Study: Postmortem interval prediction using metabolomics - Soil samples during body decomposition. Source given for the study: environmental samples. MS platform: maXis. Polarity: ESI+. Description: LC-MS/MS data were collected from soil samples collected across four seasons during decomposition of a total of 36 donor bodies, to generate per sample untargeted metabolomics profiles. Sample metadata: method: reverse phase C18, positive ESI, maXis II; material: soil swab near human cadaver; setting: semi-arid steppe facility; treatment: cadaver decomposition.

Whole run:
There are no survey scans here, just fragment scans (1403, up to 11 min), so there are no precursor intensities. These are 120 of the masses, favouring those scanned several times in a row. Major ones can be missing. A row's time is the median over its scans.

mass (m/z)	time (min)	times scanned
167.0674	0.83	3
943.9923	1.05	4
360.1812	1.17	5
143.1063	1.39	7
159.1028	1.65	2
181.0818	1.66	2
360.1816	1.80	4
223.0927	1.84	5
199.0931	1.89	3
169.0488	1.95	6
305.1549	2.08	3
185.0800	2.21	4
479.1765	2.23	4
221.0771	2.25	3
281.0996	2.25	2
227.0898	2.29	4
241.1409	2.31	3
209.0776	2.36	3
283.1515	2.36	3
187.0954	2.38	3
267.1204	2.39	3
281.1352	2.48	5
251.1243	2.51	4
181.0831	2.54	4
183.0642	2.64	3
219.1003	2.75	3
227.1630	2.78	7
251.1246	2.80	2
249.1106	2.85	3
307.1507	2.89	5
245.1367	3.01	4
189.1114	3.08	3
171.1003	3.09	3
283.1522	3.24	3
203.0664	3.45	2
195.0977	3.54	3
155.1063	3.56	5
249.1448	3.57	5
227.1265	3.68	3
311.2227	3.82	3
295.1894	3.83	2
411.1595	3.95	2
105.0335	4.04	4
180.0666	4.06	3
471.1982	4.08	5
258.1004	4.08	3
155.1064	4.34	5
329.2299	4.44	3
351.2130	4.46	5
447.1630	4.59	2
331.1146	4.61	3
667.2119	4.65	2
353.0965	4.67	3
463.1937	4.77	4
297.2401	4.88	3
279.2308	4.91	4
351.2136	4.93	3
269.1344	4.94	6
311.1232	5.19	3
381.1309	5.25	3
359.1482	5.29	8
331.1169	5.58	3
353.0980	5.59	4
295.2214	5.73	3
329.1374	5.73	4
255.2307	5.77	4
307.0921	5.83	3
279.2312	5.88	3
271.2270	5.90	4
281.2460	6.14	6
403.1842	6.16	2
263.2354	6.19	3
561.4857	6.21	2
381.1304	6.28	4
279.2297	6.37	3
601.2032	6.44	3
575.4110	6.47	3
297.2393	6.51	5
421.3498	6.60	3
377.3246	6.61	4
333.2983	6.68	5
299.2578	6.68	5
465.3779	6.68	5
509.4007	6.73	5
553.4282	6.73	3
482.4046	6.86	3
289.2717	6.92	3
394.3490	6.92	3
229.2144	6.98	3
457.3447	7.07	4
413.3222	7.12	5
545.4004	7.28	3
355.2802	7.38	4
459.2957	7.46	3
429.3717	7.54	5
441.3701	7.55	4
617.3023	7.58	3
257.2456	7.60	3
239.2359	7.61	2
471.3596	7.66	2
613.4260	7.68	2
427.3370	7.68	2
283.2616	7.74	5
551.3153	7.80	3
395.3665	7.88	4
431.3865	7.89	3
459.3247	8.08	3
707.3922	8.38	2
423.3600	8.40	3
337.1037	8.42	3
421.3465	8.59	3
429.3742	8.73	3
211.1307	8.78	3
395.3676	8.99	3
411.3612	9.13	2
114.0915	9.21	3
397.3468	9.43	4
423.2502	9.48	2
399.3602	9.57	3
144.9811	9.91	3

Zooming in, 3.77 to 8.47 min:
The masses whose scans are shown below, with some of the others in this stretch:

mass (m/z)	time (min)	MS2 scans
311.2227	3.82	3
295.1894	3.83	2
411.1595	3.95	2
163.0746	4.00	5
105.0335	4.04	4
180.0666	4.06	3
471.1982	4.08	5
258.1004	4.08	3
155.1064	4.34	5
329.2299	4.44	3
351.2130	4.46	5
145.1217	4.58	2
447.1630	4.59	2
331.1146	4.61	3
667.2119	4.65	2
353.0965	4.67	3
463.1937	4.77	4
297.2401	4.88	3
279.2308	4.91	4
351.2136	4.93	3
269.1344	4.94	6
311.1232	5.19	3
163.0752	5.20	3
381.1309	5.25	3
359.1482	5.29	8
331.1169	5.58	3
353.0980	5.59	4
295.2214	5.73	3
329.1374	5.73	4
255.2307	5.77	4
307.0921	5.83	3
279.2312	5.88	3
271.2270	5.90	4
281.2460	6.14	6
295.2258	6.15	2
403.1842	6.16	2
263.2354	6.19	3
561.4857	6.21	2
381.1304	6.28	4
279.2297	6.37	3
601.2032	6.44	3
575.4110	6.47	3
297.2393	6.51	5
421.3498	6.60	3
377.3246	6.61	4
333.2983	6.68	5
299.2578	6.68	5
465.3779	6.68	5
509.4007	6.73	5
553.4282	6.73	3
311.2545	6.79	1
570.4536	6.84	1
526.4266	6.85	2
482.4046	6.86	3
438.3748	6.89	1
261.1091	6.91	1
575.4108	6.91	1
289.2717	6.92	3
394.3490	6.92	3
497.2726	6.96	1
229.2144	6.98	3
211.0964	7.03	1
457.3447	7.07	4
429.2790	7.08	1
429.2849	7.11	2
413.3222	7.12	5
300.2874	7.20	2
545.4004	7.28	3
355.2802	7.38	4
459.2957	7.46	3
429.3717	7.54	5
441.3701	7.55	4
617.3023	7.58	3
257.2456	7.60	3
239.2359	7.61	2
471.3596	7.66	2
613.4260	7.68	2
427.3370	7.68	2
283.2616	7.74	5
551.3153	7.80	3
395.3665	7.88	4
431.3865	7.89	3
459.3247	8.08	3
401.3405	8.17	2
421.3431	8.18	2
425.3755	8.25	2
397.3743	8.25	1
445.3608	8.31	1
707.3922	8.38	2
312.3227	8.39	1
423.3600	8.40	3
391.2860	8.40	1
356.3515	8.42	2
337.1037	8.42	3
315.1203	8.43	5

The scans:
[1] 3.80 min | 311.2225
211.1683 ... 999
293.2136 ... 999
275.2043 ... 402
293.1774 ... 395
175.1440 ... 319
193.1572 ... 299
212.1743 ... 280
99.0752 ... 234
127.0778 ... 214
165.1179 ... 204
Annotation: Ion formula probably C18H31O4+. This scan alone may not settle the call. Much of the strong signal is not assigned to this ion.

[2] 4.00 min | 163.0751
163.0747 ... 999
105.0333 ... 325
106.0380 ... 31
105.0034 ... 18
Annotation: Composition C10H11O2+; not identified further. (p = 1.00).
Candidates, with the chance of each:
  23% Allyl benzoate, C=CCOC(=O)c1ccccc1 as [M+H]+
  11% Benzoylacetone, CC(=O)CC(=O)c1ccccc1 as [M+H]+
  6% 3-hydroxypropyl benzoate, O=C(OCCCO)c1ccccc1 as [M+H-H2O]+
  60% something else
Assigned peaks:
  105.0333 C7H5O+
  163.0747 C10H11O2+ (precursor)

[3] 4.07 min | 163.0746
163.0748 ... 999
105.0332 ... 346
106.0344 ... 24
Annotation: Composition C10H11O2+; not identified further. Possibly formed in the source. (p = 1.00).
Assigned peaks:
  105.0332 C7H5O+
  163.0748 C10H11O2+ (precursor)

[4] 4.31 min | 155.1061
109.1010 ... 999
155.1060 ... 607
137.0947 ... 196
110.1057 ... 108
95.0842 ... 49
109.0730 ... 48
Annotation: C9H15O2+; most likely C9H14O2 as [M+H]+. No structure assigned. (p = 0.97).
Candidates for C9H14O2 [M+H]+, with the chance of each:
  43% 2-nonen-4-olide, CCCCCC1C=CC(=O)O1
  5% 2-butan-2-yl-2,3-dihydropyran-6-one, CCC(C)C1CC=CC(=O)O1
  3% 2-butyl-3-methyl-2H-furan-5-one, CCCCC1OC(=O)C=C1C
  49% something else
Assigned peaks:
  95.0842 C7H11+
  109.1010 C8H13+
  137.0947 C9H13O+
  155.1060 C9H15O2+ (precursor)

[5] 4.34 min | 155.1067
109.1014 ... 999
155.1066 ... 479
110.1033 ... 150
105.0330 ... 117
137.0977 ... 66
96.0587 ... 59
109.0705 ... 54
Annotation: C9H15O2+; most likely C9H14O2 as [M+H]+. No structure assigned. (p = 0.94).
Candidates for C9H14O2 [M+H]+, with the chance of each:
  43% 2-nonen-4-olide, CCCCCC1C=CC(=O)O1
  5% 2-butan-2-yl-2,3-dihydropyran-6-one, CCC(C)C1CC=CC(=O)O1
  3% 2-butyl-3-methyl-2H-furan-5-one, CCCCC1OC(=O)C=C1C
  49% something else
Assigned peaks:
  109.1014 C8H13+
  137.0977 C9H13O+
  155.1066 C9H15O2+ (precursor)

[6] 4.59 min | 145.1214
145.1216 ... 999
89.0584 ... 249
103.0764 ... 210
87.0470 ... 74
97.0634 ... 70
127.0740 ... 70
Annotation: C8H17O2+; most likely C8H16O2 as [M+H]+. No structure assigned. (p = 0.97).
Candidates for C8H16O2 [M+H]+, with the chance of each:
  30% octanoate, CCCCCCCC(=O)O
  13% Methyl heptanoate, CCCCCCC(=O)OC
  57% something else
Assigned peaks:
  97.0634 C6H9O+
  103.0764 C5H11O2+
  145.1216 C8H17O2+ (precursor)

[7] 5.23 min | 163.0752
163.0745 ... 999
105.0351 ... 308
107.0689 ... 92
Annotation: Composition C10H11O2+; not identified further. (p = 0.99).
Candidates, with the chance of each:
  4% Benzoylacetone, CC(=O)CC(=O)c1ccccc1 as [M+H]+
  4% Allyl benzoate, C=CCOC(=O)c1ccccc1 as [M+H]+
  4% 3-hydroxypropyl benzoate, O=C(OCCCO)c1ccccc1 as [M+H-H2O]+
  88% something else
Assigned peaks:
  105.0351 C7H5O+
  163.0745 C10H11O2+ (precursor)

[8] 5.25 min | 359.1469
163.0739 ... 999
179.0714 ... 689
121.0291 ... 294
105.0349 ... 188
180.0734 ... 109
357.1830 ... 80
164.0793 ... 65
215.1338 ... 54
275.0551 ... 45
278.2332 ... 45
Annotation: C20H23O6+; most likely C20H22O6 as [M+H]+. No structure assigned. (p = 0.92).
Assigned peaks:
  105.0349 C7H5O+
  121.0291 C7H5O2+
  163.0739 C10H11O2+
  179.0714 C10H11O3+
  275.0551 C14H11O6+

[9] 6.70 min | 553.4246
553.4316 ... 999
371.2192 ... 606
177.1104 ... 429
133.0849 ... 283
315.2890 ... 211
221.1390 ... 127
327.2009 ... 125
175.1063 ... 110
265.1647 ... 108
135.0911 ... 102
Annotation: Ion formula probably C29H61O9+. This scan alone may not settle the call.

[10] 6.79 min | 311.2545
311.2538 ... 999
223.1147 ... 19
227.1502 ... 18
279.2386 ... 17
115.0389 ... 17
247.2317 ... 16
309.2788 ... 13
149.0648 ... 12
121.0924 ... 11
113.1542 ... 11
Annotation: Composition C17H36NaO3+; not identified further. This ion alone may not settle the call.

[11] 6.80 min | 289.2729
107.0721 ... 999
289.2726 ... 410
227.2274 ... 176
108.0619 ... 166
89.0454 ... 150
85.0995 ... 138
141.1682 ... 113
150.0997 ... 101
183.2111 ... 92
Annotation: C17H37O3+; most likely C17H36O3 as [M+H]+. No structure assigned. This scan alone may not settle the call. (p = 0.89).
Candidates for C17H36O3 [M+H]+, with the chance of each:
  10% 2-(2-tridecoxyethoxy)ethanol, CCCCCCCCCCCCCOCCOCCO
  90% something else
Assigned peaks:
  85.0995 C6H13+
  107.0721 C4H11O3+
  183.2111 C13H27+
  289.2726 C17H37O3+ (precursor)

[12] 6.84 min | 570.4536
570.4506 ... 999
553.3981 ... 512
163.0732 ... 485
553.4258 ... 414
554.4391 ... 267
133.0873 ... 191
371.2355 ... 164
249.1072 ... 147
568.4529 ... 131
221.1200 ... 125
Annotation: Ion formula probably C29H64NO9+. This scan alone may not settle the call.

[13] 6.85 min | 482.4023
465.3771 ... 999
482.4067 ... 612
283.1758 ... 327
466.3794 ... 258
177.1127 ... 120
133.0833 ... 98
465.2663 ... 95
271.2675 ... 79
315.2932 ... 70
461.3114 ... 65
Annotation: C25H56NO7+; most likely C25H52O7 as [M+NH4]+. No structure assigned. This scan alone may not settle the call. (p = 0.84).
Candidates for C25H52O7 [M+NH4]+, with the chance of each:
  27% CCCCCCCCCCCCCOCCOCCOCCOCCOCCOCCO
  12% CC(C)CCCCCCCCCCOCCOCCOCCOCCOCCOCCO
  61% something else
Assigned peaks:
  283.1758 C12H27O7+
  465.3771 C25H53O7+
  482.4067 C25H56NO7+ (precursor)

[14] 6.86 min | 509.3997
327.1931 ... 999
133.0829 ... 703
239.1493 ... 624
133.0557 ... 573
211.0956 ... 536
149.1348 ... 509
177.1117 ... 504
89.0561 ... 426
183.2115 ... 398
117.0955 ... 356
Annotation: Ion formula probably C27H57O8+. This scan alone may not settle the call. Much of the strong signal is not assigned to this ion.

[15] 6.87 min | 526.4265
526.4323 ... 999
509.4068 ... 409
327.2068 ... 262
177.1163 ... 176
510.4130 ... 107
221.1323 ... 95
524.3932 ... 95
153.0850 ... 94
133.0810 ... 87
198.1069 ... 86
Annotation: Ion formula probably C27H60NO8+. This scan alone may not settle the call.

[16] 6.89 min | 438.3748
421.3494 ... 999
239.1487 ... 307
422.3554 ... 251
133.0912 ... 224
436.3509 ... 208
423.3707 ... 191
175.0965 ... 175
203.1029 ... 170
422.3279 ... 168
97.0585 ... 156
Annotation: Ion formula probably C23H52NO6+. This scan alone may not settle the call.

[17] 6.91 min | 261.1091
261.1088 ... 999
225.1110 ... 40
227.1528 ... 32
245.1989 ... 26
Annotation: Ion formula probably C13H18NaO4+.

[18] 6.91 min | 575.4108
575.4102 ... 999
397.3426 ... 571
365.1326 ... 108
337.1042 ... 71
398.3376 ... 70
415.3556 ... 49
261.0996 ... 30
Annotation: Ion formula probably C29H60NaO9+. This ion alone may not settle the call. (p = 0.70)

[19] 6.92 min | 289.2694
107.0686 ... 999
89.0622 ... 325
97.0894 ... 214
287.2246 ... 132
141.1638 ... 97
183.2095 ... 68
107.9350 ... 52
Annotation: C17H37O3+; most likely C17H36O3 as [M+H]+. No structure assigned. This scan alone may not settle the call. (p = 0.84).
Assigned peaks:
  107.0686 C4H11O3+
  141.1638 C10H21+
  183.2095 C13H27+

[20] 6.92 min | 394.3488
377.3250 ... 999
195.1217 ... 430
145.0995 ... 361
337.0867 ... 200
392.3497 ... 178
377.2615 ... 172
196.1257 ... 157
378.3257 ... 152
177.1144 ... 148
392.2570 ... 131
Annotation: C21H48NO5+; most likely C21H44O5 as [M+NH4]+. No structure assigned. This scan alone may not settle the call. (p = 0.88).
Candidates for C21H44O5 [M+NH4]+, with the chance of each:
  19% 2-[2-[2-(2-tridecoxyethoxy)ethoxy]ethoxy]ethanol, CCCCCCCCCCCCCOCCOCCOCCOCCO
  8% 2-[2-[2-[2-(11-methyldodecoxy)ethoxy]ethoxy]ethoxy]ethanol, CC(C)CCCCCCCCCCOCCOCCOCCOCCO
  3% CCCCCCCCCC(C)CCOCCOCCOCCOCCO (in silico)
  70% something else
Assigned peaks:
  145.0995 C11H13+
  195.1217 C8H19O5+
  377.3250 C21H45O5+

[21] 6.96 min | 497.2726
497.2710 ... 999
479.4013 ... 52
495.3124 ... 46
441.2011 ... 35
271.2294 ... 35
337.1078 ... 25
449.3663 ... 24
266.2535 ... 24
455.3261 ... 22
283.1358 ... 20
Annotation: Composition C24H42NaO9+; not identified further. This ion alone may not settle the call.

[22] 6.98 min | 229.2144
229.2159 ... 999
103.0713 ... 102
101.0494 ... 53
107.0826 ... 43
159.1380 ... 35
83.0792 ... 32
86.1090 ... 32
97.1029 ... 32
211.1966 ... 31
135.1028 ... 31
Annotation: Composition C14H29O2+; not identified further. This scan alone may not settle the call.

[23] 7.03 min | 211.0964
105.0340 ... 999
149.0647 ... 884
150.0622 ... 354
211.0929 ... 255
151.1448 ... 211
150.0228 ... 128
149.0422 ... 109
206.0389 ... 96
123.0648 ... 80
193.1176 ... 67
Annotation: Composition C11H15O4+; not identified further. This scan alone may not settle the call. Much of the strong signal is not assigned to this ion.

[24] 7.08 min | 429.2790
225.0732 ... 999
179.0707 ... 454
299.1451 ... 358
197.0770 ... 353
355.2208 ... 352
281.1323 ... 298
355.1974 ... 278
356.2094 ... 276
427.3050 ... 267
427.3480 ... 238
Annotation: Ion formula probably C23H41O7+. This scan alone may not settle the call. Much of the strong signal is not assigned to this ion.

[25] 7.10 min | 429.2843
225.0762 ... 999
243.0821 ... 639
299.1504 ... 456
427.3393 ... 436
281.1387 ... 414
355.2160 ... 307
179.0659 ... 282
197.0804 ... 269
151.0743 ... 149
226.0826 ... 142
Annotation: Ion formula probably C23H41O7+. This scan alone may not settle the call. Much of the strong signal is not assigned to this ion.

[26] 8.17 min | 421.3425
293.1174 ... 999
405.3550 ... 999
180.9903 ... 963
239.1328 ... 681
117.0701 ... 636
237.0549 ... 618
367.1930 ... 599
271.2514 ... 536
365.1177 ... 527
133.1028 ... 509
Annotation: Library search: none. No formula scored well.

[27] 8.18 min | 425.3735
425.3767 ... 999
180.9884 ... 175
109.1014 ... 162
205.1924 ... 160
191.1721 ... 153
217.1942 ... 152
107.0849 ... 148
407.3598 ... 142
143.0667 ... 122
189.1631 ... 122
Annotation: Ion formula probably C30H49O+.

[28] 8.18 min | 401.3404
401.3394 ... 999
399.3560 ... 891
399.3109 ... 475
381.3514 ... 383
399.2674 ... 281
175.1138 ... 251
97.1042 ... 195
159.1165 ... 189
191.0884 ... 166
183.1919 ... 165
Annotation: Ion formula probably C27H45O2+. This scan alone may not settle the call. Much of the strong signal is not assigned to this ion.

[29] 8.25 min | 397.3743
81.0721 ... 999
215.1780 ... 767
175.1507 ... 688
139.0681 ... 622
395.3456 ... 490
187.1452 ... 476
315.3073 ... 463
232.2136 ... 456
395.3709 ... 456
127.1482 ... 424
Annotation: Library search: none. No formula scored well. Fragments with one fitting formula: 127.1482 C9H19+.

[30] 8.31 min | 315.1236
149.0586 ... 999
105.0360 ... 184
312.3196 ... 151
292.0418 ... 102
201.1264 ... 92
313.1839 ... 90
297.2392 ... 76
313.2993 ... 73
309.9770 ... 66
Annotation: [M+H]+ of C18H18O5, probably Diethylene glycol dibenzoate, O=C(OCCOCCOC(=O)c1ccccc1)c1ccccc1. (p = 0.75).
Candidates for C18H18O5 [M+H]+, with the chance of each:
  75% Diethylene glycol dibenzoate, O=C(OCCOCCOC(=O)c1ccccc1)c1ccccc1
  25% something else
Assigned peaks:
  149.0586 C9H9O2+
  201.1264 C14H17O+

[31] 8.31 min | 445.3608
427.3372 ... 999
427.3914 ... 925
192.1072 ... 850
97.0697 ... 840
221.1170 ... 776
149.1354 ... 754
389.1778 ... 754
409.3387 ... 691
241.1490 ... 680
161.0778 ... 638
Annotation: Ion formula probably C29H49O3+. This scan alone may not settle the call. Much of the strong signal is not assigned to this ion.

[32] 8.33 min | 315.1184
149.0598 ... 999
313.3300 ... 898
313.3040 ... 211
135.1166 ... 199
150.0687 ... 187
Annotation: Ion formula probably C16H20NaO5+. This scan alone may not settle the call. (p = 0.73).
Candidates for C16H20O5 [M+Na]+, with the chance of each:
  33% 2-[2-(2-prop-2-ynoxyethoxy)ethoxy]ethyl benzoate, C#CCOCCOCCOCCOC(=O)c1ccccc1
  67% something else
Assigned peaks:
  135.1166 C10H15+
  149.0598 C9H9O2+

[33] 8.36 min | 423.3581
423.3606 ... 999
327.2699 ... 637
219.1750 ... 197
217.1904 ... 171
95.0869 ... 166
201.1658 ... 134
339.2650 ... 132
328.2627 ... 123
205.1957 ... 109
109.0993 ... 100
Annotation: C30H47O+; most likely C30H46O as [M+H]+. No structure assigned. (p = 0.78).
Assigned peaks:
  95.0869 C7H11+
  109.0993 C8H13+
  201.1658 C15H21+
  205.1957 C15H25+
  219.1750 C15H23O+
  327.2699 C23H35O+
  339.2650 C24H35O+
  423.3606 C30H47O+ (precursor)

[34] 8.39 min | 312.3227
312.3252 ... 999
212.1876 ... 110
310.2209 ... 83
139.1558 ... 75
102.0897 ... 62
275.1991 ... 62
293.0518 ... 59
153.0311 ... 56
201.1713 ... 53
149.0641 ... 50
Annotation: Ion formula probably C20H42NO+. This scan alone may not settle the call.

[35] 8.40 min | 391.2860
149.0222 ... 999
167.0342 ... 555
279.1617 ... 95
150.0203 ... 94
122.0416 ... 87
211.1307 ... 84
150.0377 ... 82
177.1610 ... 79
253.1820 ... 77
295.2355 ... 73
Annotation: C24H39O4+; most likely C24H38O4 as [M+H]+. No structure assigned. (p = 0.85). Likely class: Benzene and substituted derivatives.
Assigned peaks:
  149.0222 C8H5O3+
  167.0342 C8H7O4+
  211.1307 C12H19O3+
  253.1820 C15H25O3+
  279.1617 C16H23O4+

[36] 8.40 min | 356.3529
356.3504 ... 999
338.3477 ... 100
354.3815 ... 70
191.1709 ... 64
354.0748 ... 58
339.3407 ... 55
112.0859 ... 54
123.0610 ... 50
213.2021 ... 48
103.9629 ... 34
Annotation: Ion formula probably C22H46NO2+. This scan alone may not settle the call.

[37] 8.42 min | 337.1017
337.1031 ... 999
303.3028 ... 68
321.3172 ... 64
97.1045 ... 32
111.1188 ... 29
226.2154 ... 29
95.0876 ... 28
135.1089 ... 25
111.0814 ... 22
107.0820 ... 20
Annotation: Ion formula probably C18H18NaO5+. This ion alone may not settle the call.

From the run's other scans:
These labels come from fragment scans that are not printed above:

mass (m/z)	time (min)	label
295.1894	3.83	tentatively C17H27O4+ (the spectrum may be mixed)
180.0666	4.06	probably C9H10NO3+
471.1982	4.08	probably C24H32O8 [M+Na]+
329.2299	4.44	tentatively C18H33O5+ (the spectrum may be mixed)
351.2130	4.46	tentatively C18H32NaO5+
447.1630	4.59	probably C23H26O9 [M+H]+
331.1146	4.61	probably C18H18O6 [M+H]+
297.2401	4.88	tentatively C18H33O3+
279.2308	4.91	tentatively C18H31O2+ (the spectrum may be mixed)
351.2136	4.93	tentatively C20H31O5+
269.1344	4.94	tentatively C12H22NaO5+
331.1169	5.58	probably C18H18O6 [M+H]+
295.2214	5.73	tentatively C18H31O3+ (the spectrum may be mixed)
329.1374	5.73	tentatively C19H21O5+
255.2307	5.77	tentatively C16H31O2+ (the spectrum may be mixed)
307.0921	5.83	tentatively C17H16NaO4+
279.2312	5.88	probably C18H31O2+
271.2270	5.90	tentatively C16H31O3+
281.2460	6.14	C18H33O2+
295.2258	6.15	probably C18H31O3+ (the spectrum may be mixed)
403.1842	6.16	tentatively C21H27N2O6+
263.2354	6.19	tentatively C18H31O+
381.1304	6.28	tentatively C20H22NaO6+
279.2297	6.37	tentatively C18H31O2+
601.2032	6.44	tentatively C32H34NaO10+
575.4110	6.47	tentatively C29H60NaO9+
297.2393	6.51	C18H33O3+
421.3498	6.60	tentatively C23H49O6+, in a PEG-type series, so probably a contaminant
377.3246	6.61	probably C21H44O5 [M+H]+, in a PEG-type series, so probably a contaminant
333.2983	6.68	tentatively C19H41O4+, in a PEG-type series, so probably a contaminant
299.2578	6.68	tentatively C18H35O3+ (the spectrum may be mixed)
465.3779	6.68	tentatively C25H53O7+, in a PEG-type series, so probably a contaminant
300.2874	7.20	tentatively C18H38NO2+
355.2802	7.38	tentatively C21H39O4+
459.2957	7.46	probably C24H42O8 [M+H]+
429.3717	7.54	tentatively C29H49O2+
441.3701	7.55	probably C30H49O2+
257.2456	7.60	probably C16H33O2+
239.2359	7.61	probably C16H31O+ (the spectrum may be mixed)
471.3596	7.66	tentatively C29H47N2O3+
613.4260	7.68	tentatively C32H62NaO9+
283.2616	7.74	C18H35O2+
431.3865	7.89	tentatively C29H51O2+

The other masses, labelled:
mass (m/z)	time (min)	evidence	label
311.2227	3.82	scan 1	tentatively C18H31O4+ (the spectrum may be mixed)
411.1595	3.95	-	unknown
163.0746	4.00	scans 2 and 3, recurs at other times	C10H11O2+ (perhaps background, or a peak's tail)
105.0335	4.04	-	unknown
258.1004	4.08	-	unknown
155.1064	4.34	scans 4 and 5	probably C9H14O2 [M+H]+
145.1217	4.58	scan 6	probably C8H16O2 [M+H]+
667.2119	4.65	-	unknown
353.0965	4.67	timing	probably [M+Na]+ of the molecule that gives 331.1146 (C18H18O6)
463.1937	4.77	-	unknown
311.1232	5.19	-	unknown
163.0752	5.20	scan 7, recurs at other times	C10H11O2+ (perhaps background, or a peak's tail)
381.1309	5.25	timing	probably [M+Na]+ of the molecule that gives 359.1482 (C20H22O6)
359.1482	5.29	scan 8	probably C20H22O6 [M+H]+
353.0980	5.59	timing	probably [M+Na]+ of the molecule that gives 331.1169 (C18H18O6)
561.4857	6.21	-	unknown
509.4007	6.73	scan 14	tentatively C27H57O8+ (the spectrum may be mixed), in a PEG-type series, so probably a contaminant
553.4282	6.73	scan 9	tentatively C29H61O9+, in a PEG-type series, so probably a contaminant
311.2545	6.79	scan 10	probably C17H36NaO3+
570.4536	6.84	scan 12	tentatively C29H64NO9+
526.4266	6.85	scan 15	tentatively C27H60NO8+
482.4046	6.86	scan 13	probably C25H52O7 [M+NH4]+
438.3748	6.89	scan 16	tentatively C23H52NO6+
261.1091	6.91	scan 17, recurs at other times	tentatively C13H18NaO4+ (perhaps background, or a peak's tail)
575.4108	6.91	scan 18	tentatively C29H60NaO9+
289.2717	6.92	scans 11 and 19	probably C17H36O3 [M+H]+, in a PEG-type series, so probably a contaminant
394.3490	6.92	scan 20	probably C21H44O5 [M+NH4]+
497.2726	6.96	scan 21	probably C24H42NaO9+
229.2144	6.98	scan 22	probably C14H29O2+
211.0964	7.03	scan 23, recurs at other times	probably C11H15O4+ (the spectrum may be mixed) (perhaps background, or a peak's tail)
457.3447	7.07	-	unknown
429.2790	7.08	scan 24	tentatively C23H41O7+ (the spectrum may be mixed)
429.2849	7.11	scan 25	tentatively C23H41O7+ (the spectrum may be mixed)
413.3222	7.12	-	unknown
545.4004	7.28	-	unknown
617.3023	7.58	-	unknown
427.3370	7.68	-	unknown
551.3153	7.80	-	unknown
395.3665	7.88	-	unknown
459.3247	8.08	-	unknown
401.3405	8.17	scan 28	tentatively C27H45O2+ (the spectrum may be mixed)
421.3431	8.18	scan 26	unknown
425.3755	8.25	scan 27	tentatively C30H49O+
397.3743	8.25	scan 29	unknown
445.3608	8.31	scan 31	tentatively C29H49O3+ (the spectrum may be mixed)
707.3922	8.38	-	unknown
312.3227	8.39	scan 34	tentatively C20H42NO+
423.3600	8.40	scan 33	probably C30H46O [M+H]+
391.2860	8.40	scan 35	probably C24H38O4 [M+H]+
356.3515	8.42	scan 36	tentatively C22H46NO2+
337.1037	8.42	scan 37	tentatively C18H18NaO5+
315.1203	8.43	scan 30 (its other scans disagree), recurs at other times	likely Diethylene glycol dibenzoate, C18H18O5 [M+H]+, usually a lab contaminant (perhaps background, or a peak's tail)

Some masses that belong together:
- At 4.61 min, 2 masses probably come from one molecule, C18H18O6: 331.1146 [M+H]+ and 353.0965 [M+Na]+.
- At 5.29 min, 2 masses probably come from one molecule, C20H22O6: 359.1482 [M+H]+ and 381.1309 [M+Na]+.
- At 5.58 min, 2 masses probably come from one molecule, C18H18O6: 331.1169 [M+H]+ and 353.0980 [M+Na]+.